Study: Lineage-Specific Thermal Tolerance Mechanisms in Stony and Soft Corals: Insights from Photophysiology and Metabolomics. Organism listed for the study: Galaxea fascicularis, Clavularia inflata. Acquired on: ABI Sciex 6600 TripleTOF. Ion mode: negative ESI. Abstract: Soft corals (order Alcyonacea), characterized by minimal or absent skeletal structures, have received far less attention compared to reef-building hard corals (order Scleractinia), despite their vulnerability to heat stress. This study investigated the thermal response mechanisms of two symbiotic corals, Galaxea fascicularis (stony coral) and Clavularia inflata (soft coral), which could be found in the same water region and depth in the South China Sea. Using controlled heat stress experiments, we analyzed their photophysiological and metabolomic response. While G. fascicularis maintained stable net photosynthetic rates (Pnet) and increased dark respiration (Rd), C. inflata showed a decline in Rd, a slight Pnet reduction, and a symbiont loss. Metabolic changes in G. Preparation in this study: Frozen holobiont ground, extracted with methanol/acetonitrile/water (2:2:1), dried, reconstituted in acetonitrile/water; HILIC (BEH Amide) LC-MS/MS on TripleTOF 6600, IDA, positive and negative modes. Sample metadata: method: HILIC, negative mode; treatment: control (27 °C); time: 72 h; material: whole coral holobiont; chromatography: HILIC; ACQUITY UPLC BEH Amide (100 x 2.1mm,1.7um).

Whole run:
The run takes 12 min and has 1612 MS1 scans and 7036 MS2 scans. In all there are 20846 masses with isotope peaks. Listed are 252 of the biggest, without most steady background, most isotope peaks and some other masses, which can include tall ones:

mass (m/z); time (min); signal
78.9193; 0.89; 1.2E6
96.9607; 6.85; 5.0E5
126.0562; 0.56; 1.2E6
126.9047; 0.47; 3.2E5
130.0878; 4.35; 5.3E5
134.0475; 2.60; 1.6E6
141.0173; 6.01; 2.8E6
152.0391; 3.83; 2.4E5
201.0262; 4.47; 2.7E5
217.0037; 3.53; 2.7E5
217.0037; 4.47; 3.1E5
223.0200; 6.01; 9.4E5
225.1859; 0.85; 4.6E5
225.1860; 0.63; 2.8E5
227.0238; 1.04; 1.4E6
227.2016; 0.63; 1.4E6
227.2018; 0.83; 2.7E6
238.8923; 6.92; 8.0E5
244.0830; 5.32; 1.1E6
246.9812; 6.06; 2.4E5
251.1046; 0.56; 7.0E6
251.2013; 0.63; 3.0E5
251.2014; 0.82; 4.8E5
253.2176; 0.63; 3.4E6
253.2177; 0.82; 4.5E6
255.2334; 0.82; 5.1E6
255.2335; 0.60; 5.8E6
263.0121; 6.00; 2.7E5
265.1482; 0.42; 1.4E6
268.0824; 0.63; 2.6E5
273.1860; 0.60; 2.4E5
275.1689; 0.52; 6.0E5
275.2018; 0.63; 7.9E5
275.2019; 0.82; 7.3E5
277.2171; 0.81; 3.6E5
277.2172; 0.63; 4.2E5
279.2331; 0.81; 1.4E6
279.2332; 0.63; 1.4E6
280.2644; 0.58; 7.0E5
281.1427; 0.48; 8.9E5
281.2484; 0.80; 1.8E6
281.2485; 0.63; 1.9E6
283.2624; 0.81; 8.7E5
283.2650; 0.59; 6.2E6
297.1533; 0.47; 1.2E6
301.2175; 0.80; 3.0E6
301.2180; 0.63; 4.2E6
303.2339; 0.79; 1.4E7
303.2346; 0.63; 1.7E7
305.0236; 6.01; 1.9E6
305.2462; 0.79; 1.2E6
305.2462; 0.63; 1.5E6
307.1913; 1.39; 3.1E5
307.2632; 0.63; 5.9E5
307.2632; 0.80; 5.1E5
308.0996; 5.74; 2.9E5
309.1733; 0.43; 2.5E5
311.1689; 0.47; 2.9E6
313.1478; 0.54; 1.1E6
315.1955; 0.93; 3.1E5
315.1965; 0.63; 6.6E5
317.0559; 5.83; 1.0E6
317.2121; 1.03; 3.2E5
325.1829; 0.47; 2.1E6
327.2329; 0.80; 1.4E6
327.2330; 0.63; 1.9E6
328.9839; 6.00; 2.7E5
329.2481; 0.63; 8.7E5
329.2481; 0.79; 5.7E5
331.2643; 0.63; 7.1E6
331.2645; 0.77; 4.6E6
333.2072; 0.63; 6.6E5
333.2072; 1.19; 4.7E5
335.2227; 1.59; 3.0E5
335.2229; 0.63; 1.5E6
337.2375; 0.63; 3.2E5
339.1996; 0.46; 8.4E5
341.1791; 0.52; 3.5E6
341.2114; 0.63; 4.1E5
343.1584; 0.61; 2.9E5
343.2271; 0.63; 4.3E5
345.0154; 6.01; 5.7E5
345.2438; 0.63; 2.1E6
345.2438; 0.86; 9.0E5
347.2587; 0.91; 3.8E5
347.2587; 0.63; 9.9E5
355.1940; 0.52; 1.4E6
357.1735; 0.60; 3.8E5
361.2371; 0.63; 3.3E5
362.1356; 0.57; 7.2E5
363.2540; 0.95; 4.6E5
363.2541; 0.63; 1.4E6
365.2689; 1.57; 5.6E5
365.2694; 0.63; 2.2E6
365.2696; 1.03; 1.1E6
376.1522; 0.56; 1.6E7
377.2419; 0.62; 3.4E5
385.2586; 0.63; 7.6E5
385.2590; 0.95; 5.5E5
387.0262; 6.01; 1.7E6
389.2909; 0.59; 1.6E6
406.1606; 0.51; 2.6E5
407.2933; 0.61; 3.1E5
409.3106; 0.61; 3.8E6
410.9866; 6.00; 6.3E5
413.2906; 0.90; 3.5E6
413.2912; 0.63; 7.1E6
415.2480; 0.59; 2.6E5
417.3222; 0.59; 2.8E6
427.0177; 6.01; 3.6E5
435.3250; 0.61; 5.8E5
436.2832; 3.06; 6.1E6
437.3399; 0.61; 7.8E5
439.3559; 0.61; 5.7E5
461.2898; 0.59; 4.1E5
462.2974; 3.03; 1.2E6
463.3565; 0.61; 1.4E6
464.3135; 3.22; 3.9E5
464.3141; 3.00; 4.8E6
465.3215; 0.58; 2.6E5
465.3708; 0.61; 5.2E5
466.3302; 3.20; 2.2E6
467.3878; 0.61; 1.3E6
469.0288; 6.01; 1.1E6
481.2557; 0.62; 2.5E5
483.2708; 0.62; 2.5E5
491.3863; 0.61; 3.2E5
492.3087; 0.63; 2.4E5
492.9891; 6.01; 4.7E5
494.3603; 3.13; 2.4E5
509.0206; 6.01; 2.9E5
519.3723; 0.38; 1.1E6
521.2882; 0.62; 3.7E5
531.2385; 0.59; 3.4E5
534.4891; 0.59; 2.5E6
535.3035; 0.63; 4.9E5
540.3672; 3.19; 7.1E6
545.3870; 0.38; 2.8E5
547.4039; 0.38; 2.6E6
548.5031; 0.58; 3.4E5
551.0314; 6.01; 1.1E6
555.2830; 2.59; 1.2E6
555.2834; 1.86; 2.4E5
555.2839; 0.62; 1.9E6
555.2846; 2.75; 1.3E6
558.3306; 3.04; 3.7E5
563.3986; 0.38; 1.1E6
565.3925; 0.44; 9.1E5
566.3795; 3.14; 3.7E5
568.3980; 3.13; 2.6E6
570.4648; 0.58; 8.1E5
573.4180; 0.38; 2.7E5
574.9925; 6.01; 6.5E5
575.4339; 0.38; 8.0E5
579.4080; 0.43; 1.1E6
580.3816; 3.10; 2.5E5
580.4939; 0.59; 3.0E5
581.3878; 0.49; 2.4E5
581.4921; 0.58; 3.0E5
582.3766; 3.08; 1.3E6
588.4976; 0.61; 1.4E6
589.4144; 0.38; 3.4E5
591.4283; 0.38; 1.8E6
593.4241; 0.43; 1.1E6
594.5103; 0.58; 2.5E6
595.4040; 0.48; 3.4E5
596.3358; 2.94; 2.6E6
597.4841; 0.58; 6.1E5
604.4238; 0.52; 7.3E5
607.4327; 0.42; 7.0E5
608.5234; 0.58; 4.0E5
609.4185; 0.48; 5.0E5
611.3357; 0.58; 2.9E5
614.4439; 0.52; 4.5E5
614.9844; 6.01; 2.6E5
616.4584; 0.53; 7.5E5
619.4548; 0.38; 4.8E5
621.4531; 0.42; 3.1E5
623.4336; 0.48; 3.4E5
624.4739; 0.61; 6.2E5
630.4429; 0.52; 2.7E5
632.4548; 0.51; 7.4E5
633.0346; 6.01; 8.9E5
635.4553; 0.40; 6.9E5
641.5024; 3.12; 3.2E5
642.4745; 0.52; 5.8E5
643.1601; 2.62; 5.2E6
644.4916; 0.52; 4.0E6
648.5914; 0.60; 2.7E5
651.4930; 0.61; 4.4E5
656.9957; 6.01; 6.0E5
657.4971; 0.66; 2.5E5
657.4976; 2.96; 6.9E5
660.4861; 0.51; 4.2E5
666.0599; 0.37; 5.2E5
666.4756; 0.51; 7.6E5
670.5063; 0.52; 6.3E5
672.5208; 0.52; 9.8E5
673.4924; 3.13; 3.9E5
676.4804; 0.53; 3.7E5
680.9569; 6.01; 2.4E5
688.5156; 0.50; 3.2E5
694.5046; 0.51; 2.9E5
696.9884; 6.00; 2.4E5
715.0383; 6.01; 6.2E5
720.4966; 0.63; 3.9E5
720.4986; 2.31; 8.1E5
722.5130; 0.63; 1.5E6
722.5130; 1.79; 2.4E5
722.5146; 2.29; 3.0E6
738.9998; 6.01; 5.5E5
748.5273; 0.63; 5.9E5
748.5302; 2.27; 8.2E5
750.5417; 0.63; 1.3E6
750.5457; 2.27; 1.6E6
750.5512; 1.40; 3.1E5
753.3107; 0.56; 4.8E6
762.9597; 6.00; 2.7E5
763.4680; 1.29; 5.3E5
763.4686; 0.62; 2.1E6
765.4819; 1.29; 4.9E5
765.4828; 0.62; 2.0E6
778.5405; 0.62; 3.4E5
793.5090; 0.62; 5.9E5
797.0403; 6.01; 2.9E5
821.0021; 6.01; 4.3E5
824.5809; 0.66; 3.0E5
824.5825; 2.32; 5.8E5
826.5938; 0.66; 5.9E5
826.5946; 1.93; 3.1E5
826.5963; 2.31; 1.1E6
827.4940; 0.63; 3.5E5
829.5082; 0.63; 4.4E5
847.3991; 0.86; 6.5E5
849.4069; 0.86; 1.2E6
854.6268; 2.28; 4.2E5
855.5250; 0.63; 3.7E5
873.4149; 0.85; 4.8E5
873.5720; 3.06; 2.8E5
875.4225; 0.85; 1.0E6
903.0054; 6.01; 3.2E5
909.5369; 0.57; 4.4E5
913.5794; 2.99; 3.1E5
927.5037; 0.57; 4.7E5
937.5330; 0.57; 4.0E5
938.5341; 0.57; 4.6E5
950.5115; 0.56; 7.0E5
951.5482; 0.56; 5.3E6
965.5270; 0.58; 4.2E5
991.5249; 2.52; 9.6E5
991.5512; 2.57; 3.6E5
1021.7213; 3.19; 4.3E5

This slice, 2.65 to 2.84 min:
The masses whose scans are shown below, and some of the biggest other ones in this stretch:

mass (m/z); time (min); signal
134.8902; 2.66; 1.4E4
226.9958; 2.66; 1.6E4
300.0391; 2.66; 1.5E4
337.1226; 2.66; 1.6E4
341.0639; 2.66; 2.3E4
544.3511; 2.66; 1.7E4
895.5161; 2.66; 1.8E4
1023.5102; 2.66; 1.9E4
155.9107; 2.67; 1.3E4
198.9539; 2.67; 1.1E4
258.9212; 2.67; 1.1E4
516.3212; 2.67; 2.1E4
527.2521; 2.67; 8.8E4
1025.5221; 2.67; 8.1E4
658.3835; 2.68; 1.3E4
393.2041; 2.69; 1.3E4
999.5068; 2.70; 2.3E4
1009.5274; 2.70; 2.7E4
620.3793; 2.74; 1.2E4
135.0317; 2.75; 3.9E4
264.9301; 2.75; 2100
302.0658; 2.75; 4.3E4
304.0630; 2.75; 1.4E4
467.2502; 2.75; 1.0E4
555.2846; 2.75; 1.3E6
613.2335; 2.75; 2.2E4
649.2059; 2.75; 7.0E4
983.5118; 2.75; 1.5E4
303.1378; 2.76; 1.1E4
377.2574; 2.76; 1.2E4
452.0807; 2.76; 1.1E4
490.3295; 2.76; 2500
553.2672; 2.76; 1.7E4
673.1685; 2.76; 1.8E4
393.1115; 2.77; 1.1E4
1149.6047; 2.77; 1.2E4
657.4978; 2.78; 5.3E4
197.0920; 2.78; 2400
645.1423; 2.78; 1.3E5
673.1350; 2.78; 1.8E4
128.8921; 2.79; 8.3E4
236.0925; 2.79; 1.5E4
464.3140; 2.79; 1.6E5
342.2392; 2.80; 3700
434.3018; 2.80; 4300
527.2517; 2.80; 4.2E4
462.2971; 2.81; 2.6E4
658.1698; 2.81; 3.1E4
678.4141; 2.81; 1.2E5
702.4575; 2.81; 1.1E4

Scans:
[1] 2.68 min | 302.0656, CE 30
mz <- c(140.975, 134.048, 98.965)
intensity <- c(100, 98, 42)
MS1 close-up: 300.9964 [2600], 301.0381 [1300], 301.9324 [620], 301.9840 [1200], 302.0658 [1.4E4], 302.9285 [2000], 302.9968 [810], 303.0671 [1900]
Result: [M+Cl]- of C10H13N5O4, probably Adenosine, Nc1ncnc2c1ncn2C1OC(CO)C(O)C1O.
Fragment ions:
  m/z 134.048 C5H4N5- deprotonated adenine
Candidates for C10H13N5O4 [M+Cl]-, with the chance of each:
  Adenosine, Nc1ncnc2c1ncn2C1OC(CO)C(O)C1O, p=76%
  not listed, p=24%

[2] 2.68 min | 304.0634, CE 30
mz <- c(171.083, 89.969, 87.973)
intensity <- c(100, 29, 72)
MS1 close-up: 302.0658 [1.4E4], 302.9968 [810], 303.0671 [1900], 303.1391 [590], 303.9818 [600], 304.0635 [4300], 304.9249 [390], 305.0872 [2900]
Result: Likely inorganic or metal-containing ion. A better scan would help confirm this.

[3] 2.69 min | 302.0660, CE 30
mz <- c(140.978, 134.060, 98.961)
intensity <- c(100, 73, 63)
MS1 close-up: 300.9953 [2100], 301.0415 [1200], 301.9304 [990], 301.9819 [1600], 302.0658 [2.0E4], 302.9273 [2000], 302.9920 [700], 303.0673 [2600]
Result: Tentative composition C10H13ClN5O4-. Another ion of the same compound would help confirm this. Much of the strong signal is not assigned to this ion.

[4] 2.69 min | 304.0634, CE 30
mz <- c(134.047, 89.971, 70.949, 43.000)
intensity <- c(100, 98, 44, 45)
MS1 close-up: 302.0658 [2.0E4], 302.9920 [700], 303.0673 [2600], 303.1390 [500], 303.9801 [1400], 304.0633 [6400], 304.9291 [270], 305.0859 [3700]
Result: Likely inorganic or metal-containing ion. A better scan would help confirm this.

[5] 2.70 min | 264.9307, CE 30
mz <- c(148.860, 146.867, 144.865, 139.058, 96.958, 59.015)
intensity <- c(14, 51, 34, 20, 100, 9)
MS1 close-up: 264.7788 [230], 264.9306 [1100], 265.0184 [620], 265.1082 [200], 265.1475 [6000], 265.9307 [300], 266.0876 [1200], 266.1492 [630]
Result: Likely inorganic or metal-containing ion. A better scan would help confirm this. The spectrum may be mixed.

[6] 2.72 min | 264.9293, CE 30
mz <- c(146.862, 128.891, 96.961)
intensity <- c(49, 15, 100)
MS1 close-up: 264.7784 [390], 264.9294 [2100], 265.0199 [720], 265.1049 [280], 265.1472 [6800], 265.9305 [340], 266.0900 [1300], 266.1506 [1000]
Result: Likely inorganic or metal-containing ion. A better scan would help confirm this. The spectrum may be mixed.

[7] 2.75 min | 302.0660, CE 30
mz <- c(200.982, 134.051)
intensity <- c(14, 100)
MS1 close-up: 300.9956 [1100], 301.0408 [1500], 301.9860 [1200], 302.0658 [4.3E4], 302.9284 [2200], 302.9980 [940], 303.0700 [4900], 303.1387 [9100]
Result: Likely formula C10H13N5O4 ([M+Cl]-, ion C10H13ClN5O4-). Another ion of the same compound would help confirm this.
Fragment ions:
  m/z 200.982 C5H2ClN4O3-

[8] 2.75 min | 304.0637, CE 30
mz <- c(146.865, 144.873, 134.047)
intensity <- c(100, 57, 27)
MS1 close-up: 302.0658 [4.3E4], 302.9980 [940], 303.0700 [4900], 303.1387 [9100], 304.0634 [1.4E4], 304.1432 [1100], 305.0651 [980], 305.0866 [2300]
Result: Likely inorganic or metal-containing ion. A better scan would help confirm this.

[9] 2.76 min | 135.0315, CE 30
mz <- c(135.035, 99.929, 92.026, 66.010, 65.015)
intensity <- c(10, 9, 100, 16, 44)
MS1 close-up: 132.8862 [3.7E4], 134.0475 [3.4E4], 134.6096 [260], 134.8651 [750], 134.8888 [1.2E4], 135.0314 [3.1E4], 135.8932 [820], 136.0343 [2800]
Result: Likely formula C5H4N4O ([M-H]-, ion C5H3N4O-). Class: Imidazopyrimidines.
Fragment ions:
  m/z 65.015 C3HN2- loss of C2H2N2O
  m/z 92.026 C4H2N3- loss of HNCO
Candidates for C5H4N4O [M-H]-, with the chance of each:
  Hypoxanthine, Oc1ncnc2nc[nH]c12, p=26%
  Allopurinol, Oc1ncnc2n[nH]cc12, p=16%
  2-Hydroxypurine, O=c1ncc2[nH]cnc2[nH]1, p=5%
  not listed, p=53%

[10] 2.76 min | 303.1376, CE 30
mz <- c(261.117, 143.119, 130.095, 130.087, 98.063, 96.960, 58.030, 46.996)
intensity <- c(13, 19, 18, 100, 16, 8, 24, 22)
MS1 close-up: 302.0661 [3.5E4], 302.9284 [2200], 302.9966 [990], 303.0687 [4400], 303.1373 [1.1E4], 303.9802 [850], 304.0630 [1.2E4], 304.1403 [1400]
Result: Likely formula C13H24N2O4S ([M-H]-, ion C13H23N2O4S-). Class: Carboxylic acids and derivatives. A better scan would help confirm this.
Fragment ions:
  m/z 46.996 CH3S-
  m/z 58.030 C2H4NO-
  m/z 96.960 HO4S-
  m/z 130.087 C6H12NO2-
  m/z 143.119 C7H15N2O-
  m/z 261.117 C12H21O4S- loss of CH2N2
Candidates for C13H24N2O4S [M-H]-, with the chance of each:
  N-acetyl-methionyl-isoleucine, CCC(C)C(NC(=O)C(CCSC)NC(C)=O)C(=O)O, p=14%
  N-acetyl-methionyl-leucine, CSCCC(NC(C)=O)C(=O)NC(CC(C)C)C(=O)O, p=10%
  not listed, p=76%

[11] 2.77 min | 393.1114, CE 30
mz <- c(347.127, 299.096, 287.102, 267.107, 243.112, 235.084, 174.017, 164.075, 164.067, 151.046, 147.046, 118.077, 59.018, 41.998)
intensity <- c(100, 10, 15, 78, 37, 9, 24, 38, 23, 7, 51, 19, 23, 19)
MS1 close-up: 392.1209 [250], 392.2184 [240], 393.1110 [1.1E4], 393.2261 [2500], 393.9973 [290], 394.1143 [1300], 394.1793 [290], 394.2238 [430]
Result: Tentative composition C21H17N2O6-. A better scan would help confirm this.

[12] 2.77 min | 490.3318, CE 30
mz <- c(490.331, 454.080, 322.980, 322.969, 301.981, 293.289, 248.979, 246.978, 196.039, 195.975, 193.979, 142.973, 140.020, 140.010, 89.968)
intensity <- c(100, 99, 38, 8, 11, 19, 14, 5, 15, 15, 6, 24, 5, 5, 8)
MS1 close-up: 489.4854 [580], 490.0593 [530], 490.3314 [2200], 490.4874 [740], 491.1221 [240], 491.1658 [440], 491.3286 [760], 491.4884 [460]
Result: Tentative composition C25H49NO6P-. A better scan would help confirm this. Much of the strong signal is not assigned to this ion.

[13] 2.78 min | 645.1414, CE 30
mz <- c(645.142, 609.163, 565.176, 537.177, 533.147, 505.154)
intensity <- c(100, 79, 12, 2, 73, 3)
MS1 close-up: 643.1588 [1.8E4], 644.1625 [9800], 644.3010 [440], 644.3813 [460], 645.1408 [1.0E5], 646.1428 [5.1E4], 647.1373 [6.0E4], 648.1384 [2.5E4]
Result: Losses from the precursor: HCl to 609.163, HPO3 to 565.176.

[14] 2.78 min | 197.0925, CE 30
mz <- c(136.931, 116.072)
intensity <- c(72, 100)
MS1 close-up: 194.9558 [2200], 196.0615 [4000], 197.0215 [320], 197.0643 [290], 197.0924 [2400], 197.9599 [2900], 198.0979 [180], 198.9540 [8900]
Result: Tentative composition C9H13N2O3-. A better scan would help confirm this.
Fragment ions:
  m/z 116.072 C5H10NO2- loss of C4H3NO

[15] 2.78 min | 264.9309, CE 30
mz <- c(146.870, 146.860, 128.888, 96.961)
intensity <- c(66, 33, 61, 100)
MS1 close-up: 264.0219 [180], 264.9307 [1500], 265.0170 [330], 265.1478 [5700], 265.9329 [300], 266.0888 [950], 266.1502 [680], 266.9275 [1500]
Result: Likely inorganic or metal-containing ion. The spectrum may be mixed.

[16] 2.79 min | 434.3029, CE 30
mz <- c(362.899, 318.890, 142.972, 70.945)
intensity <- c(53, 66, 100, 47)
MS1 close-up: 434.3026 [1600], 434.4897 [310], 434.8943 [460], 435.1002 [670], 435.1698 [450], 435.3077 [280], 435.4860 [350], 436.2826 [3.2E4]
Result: Tentative composition C22H45NO5P-. Another ion of the same compound would help confirm this. Much of the strong signal is not assigned to this ion.

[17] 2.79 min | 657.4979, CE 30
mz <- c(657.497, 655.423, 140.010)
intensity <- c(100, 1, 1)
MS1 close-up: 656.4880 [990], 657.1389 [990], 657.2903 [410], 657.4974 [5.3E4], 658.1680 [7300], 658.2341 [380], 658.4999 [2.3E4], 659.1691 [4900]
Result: Tentative composition C36H70N2O6P-. A better scan would help confirm this.

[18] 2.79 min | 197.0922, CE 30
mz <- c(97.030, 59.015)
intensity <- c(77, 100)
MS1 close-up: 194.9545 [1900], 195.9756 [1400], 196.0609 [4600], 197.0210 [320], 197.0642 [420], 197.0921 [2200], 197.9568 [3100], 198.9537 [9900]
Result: Tentative composition C9H13N2O3-. A better scan would help confirm this. Much of the strong signal is not assigned to this ion.

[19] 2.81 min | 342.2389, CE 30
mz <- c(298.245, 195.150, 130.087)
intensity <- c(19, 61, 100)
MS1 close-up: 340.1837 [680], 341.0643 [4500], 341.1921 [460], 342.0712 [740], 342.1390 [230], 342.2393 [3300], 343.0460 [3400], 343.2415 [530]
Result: Tentative composition C17H32N3O4-.
Fragment ions:
  m/z 130.087 C6H12NO2-
  m/z 195.150 C11H19N2O-
Candidates for C17H33N3O4 [M-H]-, with the chance of each:
  Leu-Val-Leu, CC(C)CC(N)C(=O)NC(C(=O)NC(CC(C)C)C(=O)O)C(C)C, p=16%
  Val-Ile-Ile, CCC(C)C(NC(=O)C(NC(=O)C(N)C(C)C)C(C)CC)C(=O)O, p=5%
  Ile-Val-Ile, CCC(C)C(N)C(=O)NC(C(=O)NC(C(=O)O)C(C)CC)C(C)C, p=4%
  Ile-Val-Leu, CCC(C)C(N)C(=O)NC(C(=O)NC(CC(C)C)C(=O)O)C(C)C, p=4%
  Leu-Val-Ile, CCC(C)C(NC(=O)C(NC(=O)C(N)CC(C)C)C(C)C)C(=O)O, p=3%
  not listed, p=68%

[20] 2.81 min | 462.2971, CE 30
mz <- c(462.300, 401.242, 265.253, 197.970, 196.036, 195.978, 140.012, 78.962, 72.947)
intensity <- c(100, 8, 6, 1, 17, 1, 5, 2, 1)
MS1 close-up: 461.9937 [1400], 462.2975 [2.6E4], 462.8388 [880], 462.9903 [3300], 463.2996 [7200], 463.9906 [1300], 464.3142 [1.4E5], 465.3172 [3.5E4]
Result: Composition C23H45NO6P-; not identified further. A better scan would help confirm this.

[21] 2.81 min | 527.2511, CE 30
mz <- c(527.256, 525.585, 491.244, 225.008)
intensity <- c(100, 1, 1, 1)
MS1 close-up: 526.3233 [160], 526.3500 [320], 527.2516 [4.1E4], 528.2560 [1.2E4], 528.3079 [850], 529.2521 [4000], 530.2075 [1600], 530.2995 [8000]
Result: Tentative composition C23H43O11S-. A better scan would help confirm this.

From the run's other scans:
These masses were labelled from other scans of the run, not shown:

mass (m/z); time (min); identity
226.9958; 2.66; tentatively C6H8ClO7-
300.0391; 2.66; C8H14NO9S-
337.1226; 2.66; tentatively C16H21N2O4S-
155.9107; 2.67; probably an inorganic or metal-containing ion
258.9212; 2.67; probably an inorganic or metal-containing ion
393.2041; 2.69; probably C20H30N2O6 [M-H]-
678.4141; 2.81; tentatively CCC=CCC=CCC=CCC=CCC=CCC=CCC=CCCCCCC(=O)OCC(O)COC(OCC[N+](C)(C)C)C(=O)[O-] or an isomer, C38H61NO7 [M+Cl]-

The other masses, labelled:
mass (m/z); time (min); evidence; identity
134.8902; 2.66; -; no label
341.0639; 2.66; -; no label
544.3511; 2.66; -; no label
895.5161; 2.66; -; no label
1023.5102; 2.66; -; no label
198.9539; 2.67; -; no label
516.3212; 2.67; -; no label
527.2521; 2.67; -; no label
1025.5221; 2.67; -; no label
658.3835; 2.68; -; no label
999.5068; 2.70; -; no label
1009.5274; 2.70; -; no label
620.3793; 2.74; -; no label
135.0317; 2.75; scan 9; probably C5H4N4O [M-H]-
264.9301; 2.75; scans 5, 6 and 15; probably an inorganic or metal-containing ion
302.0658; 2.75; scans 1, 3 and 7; likely Adenosine, C10H13N5O4 [M+Cl]-
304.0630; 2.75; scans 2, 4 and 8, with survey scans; probably an isotope peak of 302.0658
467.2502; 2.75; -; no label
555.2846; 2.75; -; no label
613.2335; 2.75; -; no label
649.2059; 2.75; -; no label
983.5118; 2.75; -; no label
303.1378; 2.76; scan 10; probably C13H24N2O4S [M-H]-
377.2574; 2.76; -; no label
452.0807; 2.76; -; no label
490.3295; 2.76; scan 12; tentatively C25H49NO6P- (the spectrum may be mixed)
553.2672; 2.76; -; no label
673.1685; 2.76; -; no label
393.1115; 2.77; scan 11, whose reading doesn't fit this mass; no label
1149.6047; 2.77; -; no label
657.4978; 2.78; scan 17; tentatively C36H70N2O6P-
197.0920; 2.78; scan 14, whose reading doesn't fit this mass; no label
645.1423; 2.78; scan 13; no label
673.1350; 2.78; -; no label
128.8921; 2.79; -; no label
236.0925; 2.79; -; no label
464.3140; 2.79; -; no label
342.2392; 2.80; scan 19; tentatively C17H32N3O4-
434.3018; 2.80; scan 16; tentatively C22H45NO5P- (the spectrum may be mixed)
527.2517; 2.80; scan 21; tentatively C23H43O11S-
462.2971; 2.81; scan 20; probably C23H45NO6P-
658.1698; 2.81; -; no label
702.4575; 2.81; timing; probably [M+CH3COO]- of the molecule that gives 678.4141 (C38H61NO7)

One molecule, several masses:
- At 2.81 min, 2 masses probably come from one molecule, tentatively CCC=CCC=CCC=CCC=CCC=CCC=CCC=CCCCCCC(=O)OCC(O)COC(OCC[N+](C)(C)C)C(=O)[O-] or an isomer (C38H61NO7): 678.4141 [M+Cl]- and 702.4575 [M+CH3COO]-.